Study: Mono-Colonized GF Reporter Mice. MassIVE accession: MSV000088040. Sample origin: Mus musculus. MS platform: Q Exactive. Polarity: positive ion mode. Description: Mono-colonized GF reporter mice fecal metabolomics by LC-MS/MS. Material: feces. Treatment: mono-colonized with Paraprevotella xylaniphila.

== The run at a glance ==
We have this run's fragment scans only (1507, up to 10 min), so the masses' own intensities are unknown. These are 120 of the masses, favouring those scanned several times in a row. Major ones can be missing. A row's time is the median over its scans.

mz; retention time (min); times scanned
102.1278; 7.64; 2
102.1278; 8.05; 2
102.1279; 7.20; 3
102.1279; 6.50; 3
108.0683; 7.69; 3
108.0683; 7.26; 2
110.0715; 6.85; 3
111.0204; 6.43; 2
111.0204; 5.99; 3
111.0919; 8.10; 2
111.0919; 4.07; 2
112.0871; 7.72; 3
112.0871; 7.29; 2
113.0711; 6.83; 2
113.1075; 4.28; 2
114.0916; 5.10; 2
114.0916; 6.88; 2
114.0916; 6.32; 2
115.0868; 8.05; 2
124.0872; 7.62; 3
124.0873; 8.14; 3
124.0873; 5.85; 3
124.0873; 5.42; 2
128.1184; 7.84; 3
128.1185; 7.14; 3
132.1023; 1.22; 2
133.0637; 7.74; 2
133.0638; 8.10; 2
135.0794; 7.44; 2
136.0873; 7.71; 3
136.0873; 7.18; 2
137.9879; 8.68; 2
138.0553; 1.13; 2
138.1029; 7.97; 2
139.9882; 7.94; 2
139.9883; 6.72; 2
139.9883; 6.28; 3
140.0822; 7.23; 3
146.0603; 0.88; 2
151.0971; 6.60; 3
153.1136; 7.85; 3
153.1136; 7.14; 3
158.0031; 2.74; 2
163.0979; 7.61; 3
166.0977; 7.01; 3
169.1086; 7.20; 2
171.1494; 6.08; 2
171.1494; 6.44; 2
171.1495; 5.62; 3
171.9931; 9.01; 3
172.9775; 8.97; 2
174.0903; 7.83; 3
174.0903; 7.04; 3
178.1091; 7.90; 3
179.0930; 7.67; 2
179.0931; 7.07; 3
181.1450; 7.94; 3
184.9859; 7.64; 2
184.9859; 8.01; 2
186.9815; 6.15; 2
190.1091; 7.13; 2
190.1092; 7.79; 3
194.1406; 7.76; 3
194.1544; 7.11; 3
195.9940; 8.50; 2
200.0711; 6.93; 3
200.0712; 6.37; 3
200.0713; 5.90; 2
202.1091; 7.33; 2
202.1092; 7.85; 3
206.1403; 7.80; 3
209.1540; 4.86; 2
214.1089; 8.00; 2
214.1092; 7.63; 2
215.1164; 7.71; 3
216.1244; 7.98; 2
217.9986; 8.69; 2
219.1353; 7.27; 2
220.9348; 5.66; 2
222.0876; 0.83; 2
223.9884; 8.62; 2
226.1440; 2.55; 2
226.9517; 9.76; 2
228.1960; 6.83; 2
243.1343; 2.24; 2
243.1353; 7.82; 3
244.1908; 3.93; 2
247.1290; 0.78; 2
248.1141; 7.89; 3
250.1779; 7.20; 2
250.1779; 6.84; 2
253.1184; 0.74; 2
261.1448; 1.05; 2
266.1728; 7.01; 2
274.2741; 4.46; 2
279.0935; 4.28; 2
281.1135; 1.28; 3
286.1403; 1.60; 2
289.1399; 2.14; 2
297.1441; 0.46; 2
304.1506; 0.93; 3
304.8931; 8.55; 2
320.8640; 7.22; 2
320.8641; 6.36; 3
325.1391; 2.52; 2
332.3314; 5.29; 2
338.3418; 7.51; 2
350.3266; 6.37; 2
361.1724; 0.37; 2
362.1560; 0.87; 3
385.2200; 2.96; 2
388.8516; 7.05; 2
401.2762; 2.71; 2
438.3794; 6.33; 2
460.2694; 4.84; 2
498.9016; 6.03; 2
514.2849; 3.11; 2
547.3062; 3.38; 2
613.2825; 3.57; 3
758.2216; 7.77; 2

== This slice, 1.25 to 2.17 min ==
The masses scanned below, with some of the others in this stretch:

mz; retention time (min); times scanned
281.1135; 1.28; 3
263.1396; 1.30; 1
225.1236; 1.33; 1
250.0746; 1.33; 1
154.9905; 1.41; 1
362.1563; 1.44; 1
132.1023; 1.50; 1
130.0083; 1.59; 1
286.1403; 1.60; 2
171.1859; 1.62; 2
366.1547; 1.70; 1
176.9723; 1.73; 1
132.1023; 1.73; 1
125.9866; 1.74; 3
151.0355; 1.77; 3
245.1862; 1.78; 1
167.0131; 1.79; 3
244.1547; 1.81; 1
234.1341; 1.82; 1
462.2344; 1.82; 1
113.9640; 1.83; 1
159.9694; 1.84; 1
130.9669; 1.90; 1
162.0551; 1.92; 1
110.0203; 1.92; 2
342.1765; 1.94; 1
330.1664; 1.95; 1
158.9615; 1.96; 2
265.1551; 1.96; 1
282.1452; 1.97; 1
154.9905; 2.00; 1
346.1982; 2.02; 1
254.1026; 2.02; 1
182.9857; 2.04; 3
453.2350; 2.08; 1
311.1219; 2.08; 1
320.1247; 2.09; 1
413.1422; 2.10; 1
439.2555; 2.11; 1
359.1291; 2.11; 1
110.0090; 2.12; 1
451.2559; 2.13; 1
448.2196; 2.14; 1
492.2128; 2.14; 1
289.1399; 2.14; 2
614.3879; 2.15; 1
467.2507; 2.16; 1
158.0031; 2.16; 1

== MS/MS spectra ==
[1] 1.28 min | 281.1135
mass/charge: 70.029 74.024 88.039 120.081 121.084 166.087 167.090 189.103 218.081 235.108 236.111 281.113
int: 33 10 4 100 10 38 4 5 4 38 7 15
[M+H]+ of C13H16N2O5; best candidate, uncertain: beta-aspartyl-phenylalanine, NC(CC(=O)NC(Cc1ccccc1)C(=O)O)C(=O)O.
Chance of each structure for C13H16N2O5 [M+H]+:
beta-aspartyl-phenylalanine, NC(CC(=O)NC(Cc1ccccc1)C(=O)O)C(=O)O: 0.62
Asp-Phe, NC(CC(=O)O)C(=O)NC(Cc1ccccc1)C(=O)O: 0.05
not listed: 0.33
Peaks:
281.113 C13H17N2O5+ (precursor)
235.108 C12H15N2O3+ (loss of CH2O2)
218.081 C12H12NO3+ (loss of CH5NO2)
189.103 C11H13N2O+ (loss of C2H4O4)
166.087 C9H12NO2+
120.081 C8H10N+
74.024 C2H4NO2+
70.029 C3H4NO+

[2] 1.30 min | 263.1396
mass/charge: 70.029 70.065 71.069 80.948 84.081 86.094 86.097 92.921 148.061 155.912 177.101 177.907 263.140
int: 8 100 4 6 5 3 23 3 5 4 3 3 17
C14H19N2O3+; most likely C14H18N2O3 as [M+H]+. No structure assigned.
Peaks:
263.140 C14H19N2O3+ (precursor)
86.097 C5H12N+
84.081 C5H10N+
70.065 C4H8N+
70.029 C3H4NO+

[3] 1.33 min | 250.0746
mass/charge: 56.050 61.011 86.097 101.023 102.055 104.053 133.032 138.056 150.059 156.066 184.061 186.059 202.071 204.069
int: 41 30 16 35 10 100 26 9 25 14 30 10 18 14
[M+H]+ of C9H15NO5S, probably N-succinyl methionine, CSCCC(NC(=O)CCC(=O)O)C(=O)O. Likely class: Carboxylic acids and derivatives.
Chance of each structure for C9H15NO5S [M+H]+:
N-succinyl methionine, CSCCC(NC(=O)CCC(=O)O)C(=O)O: 0.75
not listed: 0.25
Peaks:
204.069 C8H14NO3S+ (loss of CH2O2)
202.071 C8H12NO5+ (loss of CH4S)
186.059 C8H12NO2S+ (loss of CH2O2 + H2O)
184.061 C8H10NO4+
156.066 C7H10NO3+ (loss of C2H6O2S)
150.059 C5H12NO2S+ (*NC(CCSC)C(=O)O)
138.056 C7H8NO2+
133.032 C5H9O2S+ (*C(CCSC)C(=O)O)
104.053 C4H10NS+
102.055 C4H8NO2+
101.023 C4H5O3+ (*C(=O)CCC(=O)O)
86.097 C5H12N+
61.011 C2H5S+
56.050 C3H6N+

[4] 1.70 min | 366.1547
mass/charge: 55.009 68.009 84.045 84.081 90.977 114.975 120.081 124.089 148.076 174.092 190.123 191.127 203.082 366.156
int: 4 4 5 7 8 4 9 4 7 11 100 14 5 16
C18H24NO7+; most likely C18H23NO7 as [M+H]+. No structure assigned.
Peaks:
366.156 C18H24NO7+ (precursor)
190.123 C12H16NO+
174.092 C11H12NO+
148.076 C9H10NO+
120.081 C8H10N+
84.081 C5H10N+
84.045 C4H6NO+

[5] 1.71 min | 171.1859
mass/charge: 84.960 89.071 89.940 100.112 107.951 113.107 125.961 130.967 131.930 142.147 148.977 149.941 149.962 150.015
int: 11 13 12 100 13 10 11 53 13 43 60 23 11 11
Composition C10H23N2+; not identified further. A better scan would help confirm this. Some main peaks are unassigned, so the spectrum may be mixed.

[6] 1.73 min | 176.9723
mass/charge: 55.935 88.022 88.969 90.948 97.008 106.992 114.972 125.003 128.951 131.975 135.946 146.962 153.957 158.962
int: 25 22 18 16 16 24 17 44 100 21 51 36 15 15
Likely inorganic or metal-containing ion.

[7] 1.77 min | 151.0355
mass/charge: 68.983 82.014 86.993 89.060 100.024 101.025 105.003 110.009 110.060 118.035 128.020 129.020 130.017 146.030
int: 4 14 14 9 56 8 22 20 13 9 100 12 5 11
Likely magnesium adduct ion: MgC5H7N2O2+.

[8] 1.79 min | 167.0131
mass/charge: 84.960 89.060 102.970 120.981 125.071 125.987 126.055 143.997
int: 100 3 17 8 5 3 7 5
Likely inorganic or metal-containing ion.

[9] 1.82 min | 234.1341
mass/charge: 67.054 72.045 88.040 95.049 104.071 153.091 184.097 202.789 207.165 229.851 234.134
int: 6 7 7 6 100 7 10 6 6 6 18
Tentatively Methyl pantothenate, COC(=O)CCNC(=O)C(O)C(C)(C)CO or a related isomer (C10H19NO5, [M+H]+). Likely class: Carboxylic acids and derivatives.
Chance of each structure for C10H19NO5 [M+H]+:
Methyl pantothenate, COC(=O)CCNC(=O)C(O)C(C)(C)CO: 0.43
not listed: 0.57
Peaks:
234.134 C10H20NO5+ (precursor)
184.097 C9H14NO3+
153.091 C9H13O2+
104.071 C4H10NO2+
95.049 C6H7O+
88.040 C3H6NO2+
72.045 C3H6NO+
67.054 C5H7+

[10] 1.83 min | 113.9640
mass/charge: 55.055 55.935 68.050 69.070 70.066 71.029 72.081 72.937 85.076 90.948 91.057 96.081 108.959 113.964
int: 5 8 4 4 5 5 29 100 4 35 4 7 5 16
Likely iron adduct ion: FeC2H4NO+.

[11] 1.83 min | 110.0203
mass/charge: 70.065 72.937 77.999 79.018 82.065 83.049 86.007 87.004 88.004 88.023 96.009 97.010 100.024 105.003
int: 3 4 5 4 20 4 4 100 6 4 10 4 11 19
Likely inorganic or metal-containing ion.

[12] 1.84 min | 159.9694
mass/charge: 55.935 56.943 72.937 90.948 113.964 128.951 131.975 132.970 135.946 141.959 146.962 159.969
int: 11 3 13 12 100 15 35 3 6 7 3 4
Likely inorganic or metal-containing ion.

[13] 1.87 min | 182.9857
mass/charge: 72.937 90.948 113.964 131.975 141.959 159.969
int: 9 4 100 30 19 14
Likely inorganic or metal-containing ion.

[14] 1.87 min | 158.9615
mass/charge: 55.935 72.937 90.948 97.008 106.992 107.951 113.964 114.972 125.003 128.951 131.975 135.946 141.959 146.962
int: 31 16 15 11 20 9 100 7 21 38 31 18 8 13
Likely salt cluster ion.

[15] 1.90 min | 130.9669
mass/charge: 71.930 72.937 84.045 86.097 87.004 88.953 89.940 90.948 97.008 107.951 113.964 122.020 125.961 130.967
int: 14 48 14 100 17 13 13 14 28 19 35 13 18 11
Likely iron adduct ion: FeC2H5NO2+.

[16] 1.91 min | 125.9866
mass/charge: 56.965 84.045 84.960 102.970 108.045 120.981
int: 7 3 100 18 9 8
Likely calcium adduct ion: CaC3H4NO2+.

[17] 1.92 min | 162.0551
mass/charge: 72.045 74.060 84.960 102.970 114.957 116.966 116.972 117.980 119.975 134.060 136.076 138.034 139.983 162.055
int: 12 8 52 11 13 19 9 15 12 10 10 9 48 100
Ion formula probably C9H8NO2+. Some main peaks are unassigned, so the spectrum may be mixed.

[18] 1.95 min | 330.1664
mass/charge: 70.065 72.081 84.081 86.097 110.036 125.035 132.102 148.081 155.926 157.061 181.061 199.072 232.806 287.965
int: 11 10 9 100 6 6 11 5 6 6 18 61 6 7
C14H24N3O6+; most likely C14H23N3O6 as [M+H]+. No structure assigned.
Peaks:
199.072 C8H11N2O4+
181.061 C8H9N2O3+
157.061 C6H9N2O3+
132.102 C6H14NO2+
125.035 C5H5N2O2+
110.036 C4H4N3O+
86.097 C5H12N+
84.081 C5H10N+
72.081 C4H10N+
70.065 C4H8N+

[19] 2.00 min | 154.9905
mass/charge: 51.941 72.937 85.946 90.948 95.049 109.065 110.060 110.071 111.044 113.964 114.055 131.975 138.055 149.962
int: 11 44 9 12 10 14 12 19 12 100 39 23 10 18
Likely iron adduct ion: FeC4H7N2O+.

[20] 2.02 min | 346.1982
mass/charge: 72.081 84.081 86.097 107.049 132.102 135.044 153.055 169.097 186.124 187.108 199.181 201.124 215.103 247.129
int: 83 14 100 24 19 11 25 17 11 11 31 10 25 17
Tentatively Val-Asp-Ile, CCC(C)C(NC(=O)C(CC(=O)O)NC(=O)C(N)C(C)C)C(=O)O or a related isomer (C15H27N3O6, [M+H]+). Likely class: Polypeptides.
Chance of each structure for C15H27N3O6 [M+H]+:
Val-Asp-Ile, CCC(C)C(NC(=O)C(CC(=O)O)NC(=O)C(N)C(C)C)C(=O)O: 0.14
Val-Asp-Leu, CC(C)CC(NC(=O)C(CC(=O)O)NC(=O)C(N)C(C)C)C(=O)O: 0.06
not listed: 0.80
Peaks:
247.129 C10H19N2O5+ (loss of C5H9NO)
215.103 C9H15N2O4+
201.124 C9H17N2O3+
199.181 C11H23N2O+
187.108 C8H15N2O3+
186.124 C8H16N3O2+
169.097 C8H13N2O2+
153.055 C8H9O3+
135.044 C8H7O2+
132.102 C6H14NO2+
107.049 C7H7O+
86.097 C5H12N+
84.081 C5H10N+
72.081 C4H10N+

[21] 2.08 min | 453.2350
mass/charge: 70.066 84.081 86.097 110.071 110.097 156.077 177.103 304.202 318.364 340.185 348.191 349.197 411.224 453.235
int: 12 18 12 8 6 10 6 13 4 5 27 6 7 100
Ion formula probably C21H33N4O7+.
Peaks:
453.235 C21H33N4O7+ (precursor)
411.224 C19H31N4O6+ (loss of C2H2O)
348.191 C18H26N3O4+
304.202 C17H26N3O2+
177.103 C10H13N2O+
156.077 C6H10N3O2+
110.097 C7H12N+
110.071 C5H8N3+
86.097 C5H12N+
84.081 C5H10N+
70.066 C4H8N+

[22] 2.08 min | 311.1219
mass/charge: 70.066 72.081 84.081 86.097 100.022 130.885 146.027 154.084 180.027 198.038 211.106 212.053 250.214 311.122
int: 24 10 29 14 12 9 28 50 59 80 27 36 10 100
Ion formula probably C12H20N2NaO6+.
Peaks:
311.122 C12H20N2NaO6+ (precursor)
212.053 C7H11NNaO5+ (loss of C5H9NO)
211.106 C8H16N2NaO3+
198.038 C6H9NNaO5+
180.027 C6H7NNaO4+
154.084 C6H13NNaO2+
86.097 C5H12N+
84.081 C5H10N+
72.081 C4H10N+
70.066 C4H8N+

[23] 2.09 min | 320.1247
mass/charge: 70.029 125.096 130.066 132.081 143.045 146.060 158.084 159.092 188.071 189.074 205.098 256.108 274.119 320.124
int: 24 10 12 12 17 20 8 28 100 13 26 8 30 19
Tentatively NC(CC(=O)NC(Cc1c[nH]c2ccccc12)C(=O)O)C(=O)O or a related isomer (C15H17N3O5, [M+H]+).
Chance of each structure for C15H17N3O5 [M+H]+:
NC(CC(=O)NC(Cc1c[nH]c2ccccc12)C(=O)O)C(=O)O: 0.40
aspartyltryptophan, NC(CC(=O)O)C(=O)NC(Cc1c[nH]c2ccccc12)C(=O)O: 0.21
not listed: 0.39
Peaks:
320.124 C15H18N3O5+ (precursor)
274.119 C14H16N3O3+ (loss of CH2O2)
256.108 C14H14N3O2+ (loss of CH2O2 + H2O)
205.098 C11H13N2O2+
188.071 C11H10NO2+
159.092 C10H11N2+
146.060 C9H8NO+
143.045 C5H7N2O3+
132.081 C9H10N+
130.066 C9H8N+
125.096 C8H13O+
70.029 C3H4NO+

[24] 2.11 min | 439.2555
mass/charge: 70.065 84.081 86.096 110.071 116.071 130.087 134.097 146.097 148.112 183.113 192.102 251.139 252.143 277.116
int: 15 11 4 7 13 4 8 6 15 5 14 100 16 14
Fragments with one fitting formula: 148.112 C10H14N+, 146.097 C10H12N+, 134.097 C9H12N+, 116.071 C5H10NO2+, 110.071 C5H8N3+, 84.081 C5H10N+, 70.065 C4H8N+. Tentative formulas, best first: C21H35N4O6+ 0.31.

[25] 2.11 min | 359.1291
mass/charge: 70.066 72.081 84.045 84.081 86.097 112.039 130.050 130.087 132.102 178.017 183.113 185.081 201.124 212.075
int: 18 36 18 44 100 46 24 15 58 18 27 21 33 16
Fragments with one fitting formula: 132.102 C6H14NO2+, 130.087 C6H12NO2+, 130.050 C5H8NO3+, 112.039 C5H6NO2+, 86.097 C5H12N+, 84.081 C5H10N+, 84.045 C4H6NO+, 72.081 C4H10N+, 70.066 C4H8N+. Tentative formulas, best first: C11H23N2O11+ 0.13.

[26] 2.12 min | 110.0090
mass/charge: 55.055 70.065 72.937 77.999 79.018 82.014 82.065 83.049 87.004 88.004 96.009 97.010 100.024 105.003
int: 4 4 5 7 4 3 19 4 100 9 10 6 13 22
Likely magnesium adduct ion: MgC3H4NO2+.

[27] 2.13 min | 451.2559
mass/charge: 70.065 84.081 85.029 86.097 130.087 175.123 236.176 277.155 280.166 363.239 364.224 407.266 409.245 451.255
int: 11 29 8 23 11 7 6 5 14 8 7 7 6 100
Ion formula probably C22H35N4O6+.
Peaks:
451.255 C22H35N4O6+ (precursor)
409.245 C20H33N4O5+ (loss of C2H2O)
407.266 C21H35N4O4+ (loss of CO2)
364.224 C19H30N3O4+ (loss of C3H5NO2)
363.239 C19H31N4O3+ (loss of C3H4O3)
280.166 C14H22N3O3+
277.155 C15H21N2O3+
236.176 C13H22N3O+
175.123 C11H15N2+
130.087 C6H12NO2+
86.097 C5H12N+
85.029 C4H5O2+
84.081 C5H10N+
70.065 C4H8N+

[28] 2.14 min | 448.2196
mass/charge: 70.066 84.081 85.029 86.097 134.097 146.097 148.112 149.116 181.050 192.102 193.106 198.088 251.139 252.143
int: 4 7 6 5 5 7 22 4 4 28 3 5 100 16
Fragments with one fitting formula: 148.112 C10H14N+, 146.097 C10H12N+, 134.097 C9H12N+, 85.029 C4H5O2+, 84.081 C5H10N+.

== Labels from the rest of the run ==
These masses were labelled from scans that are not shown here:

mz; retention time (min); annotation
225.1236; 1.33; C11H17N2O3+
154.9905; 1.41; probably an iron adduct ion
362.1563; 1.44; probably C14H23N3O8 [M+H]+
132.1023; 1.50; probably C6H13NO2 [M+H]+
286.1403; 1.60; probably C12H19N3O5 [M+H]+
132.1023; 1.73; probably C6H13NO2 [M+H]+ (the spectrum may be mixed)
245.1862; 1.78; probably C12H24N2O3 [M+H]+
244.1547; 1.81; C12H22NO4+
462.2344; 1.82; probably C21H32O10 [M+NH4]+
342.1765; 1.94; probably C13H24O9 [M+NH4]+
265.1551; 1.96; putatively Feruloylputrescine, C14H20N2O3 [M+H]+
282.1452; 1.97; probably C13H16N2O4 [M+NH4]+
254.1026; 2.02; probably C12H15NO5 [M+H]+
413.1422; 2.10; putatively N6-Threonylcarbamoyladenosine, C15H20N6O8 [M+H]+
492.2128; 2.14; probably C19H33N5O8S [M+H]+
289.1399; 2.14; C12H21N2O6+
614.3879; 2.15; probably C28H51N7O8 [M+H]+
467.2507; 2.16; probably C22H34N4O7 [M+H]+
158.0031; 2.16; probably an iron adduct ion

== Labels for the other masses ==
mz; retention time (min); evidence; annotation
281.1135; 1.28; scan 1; tentatively beta-aspartyl-phenylalanine, C13H16N2O5 [M+H]+
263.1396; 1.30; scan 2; probably C14H18N2O3 [M+H]+
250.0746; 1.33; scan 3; likely N-succinyl methionine, C9H15NO5S [M+H]+
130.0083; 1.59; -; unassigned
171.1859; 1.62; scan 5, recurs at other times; probably C10H23N2+ (the spectrum may be mixed) (perhaps background, or a peak's tail)
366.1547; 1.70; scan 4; probably C18H23NO7 [M+H]+
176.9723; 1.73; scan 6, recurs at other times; probably an inorganic or metal-containing ion (perhaps background, or a peak's tail)
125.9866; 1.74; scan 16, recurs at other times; probably a calcium adduct ion (perhaps background, or a peak's tail)
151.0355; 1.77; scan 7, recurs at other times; probably a magnesium adduct ion (perhaps background, or a peak's tail)
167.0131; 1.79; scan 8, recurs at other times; probably an inorganic or metal-containing ion (perhaps background, or a peak's tail)
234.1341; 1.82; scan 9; tentatively Methyl pantothenate or an isomer, C10H19NO5 [M+H]+
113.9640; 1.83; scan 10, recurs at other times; probably an iron adduct ion (perhaps background, or a peak's tail)
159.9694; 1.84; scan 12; probably an inorganic or metal-containing ion
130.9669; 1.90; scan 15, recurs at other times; probably an iron adduct ion (perhaps background, or a peak's tail)
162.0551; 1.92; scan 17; tentatively C9H8NO2+ (the spectrum may be mixed)
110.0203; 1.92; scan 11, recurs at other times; probably an inorganic or metal-containing ion (perhaps background, or a peak's tail)
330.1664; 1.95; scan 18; probably C14H23N3O6 [M+H]+
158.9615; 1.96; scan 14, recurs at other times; probably a salt cluster ion (perhaps background, or a peak's tail)
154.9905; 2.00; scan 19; probably an iron adduct ion
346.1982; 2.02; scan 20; tentatively Val-Asp-Ile or an isomer, C15H27N3O6 [M+H]+
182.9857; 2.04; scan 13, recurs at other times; probably an inorganic or metal-containing ion (perhaps background, or a peak's tail)
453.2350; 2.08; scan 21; tentatively C21H33N4O7+
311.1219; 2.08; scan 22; tentatively C12H20N2NaO6+
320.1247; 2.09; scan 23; tentatively NC(CC(=O)NC(Cc1c[nH]c2ccccc12)C(=O)O)C(=O)O or an isomer, C15H17N3O5 [M+H]+
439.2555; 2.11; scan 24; unassigned
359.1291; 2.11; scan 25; unassigned
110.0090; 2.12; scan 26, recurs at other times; probably a magnesium adduct ion (perhaps background, or a peak's tail)
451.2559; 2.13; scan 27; tentatively C22H35N4O6+
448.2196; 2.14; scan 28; unassigned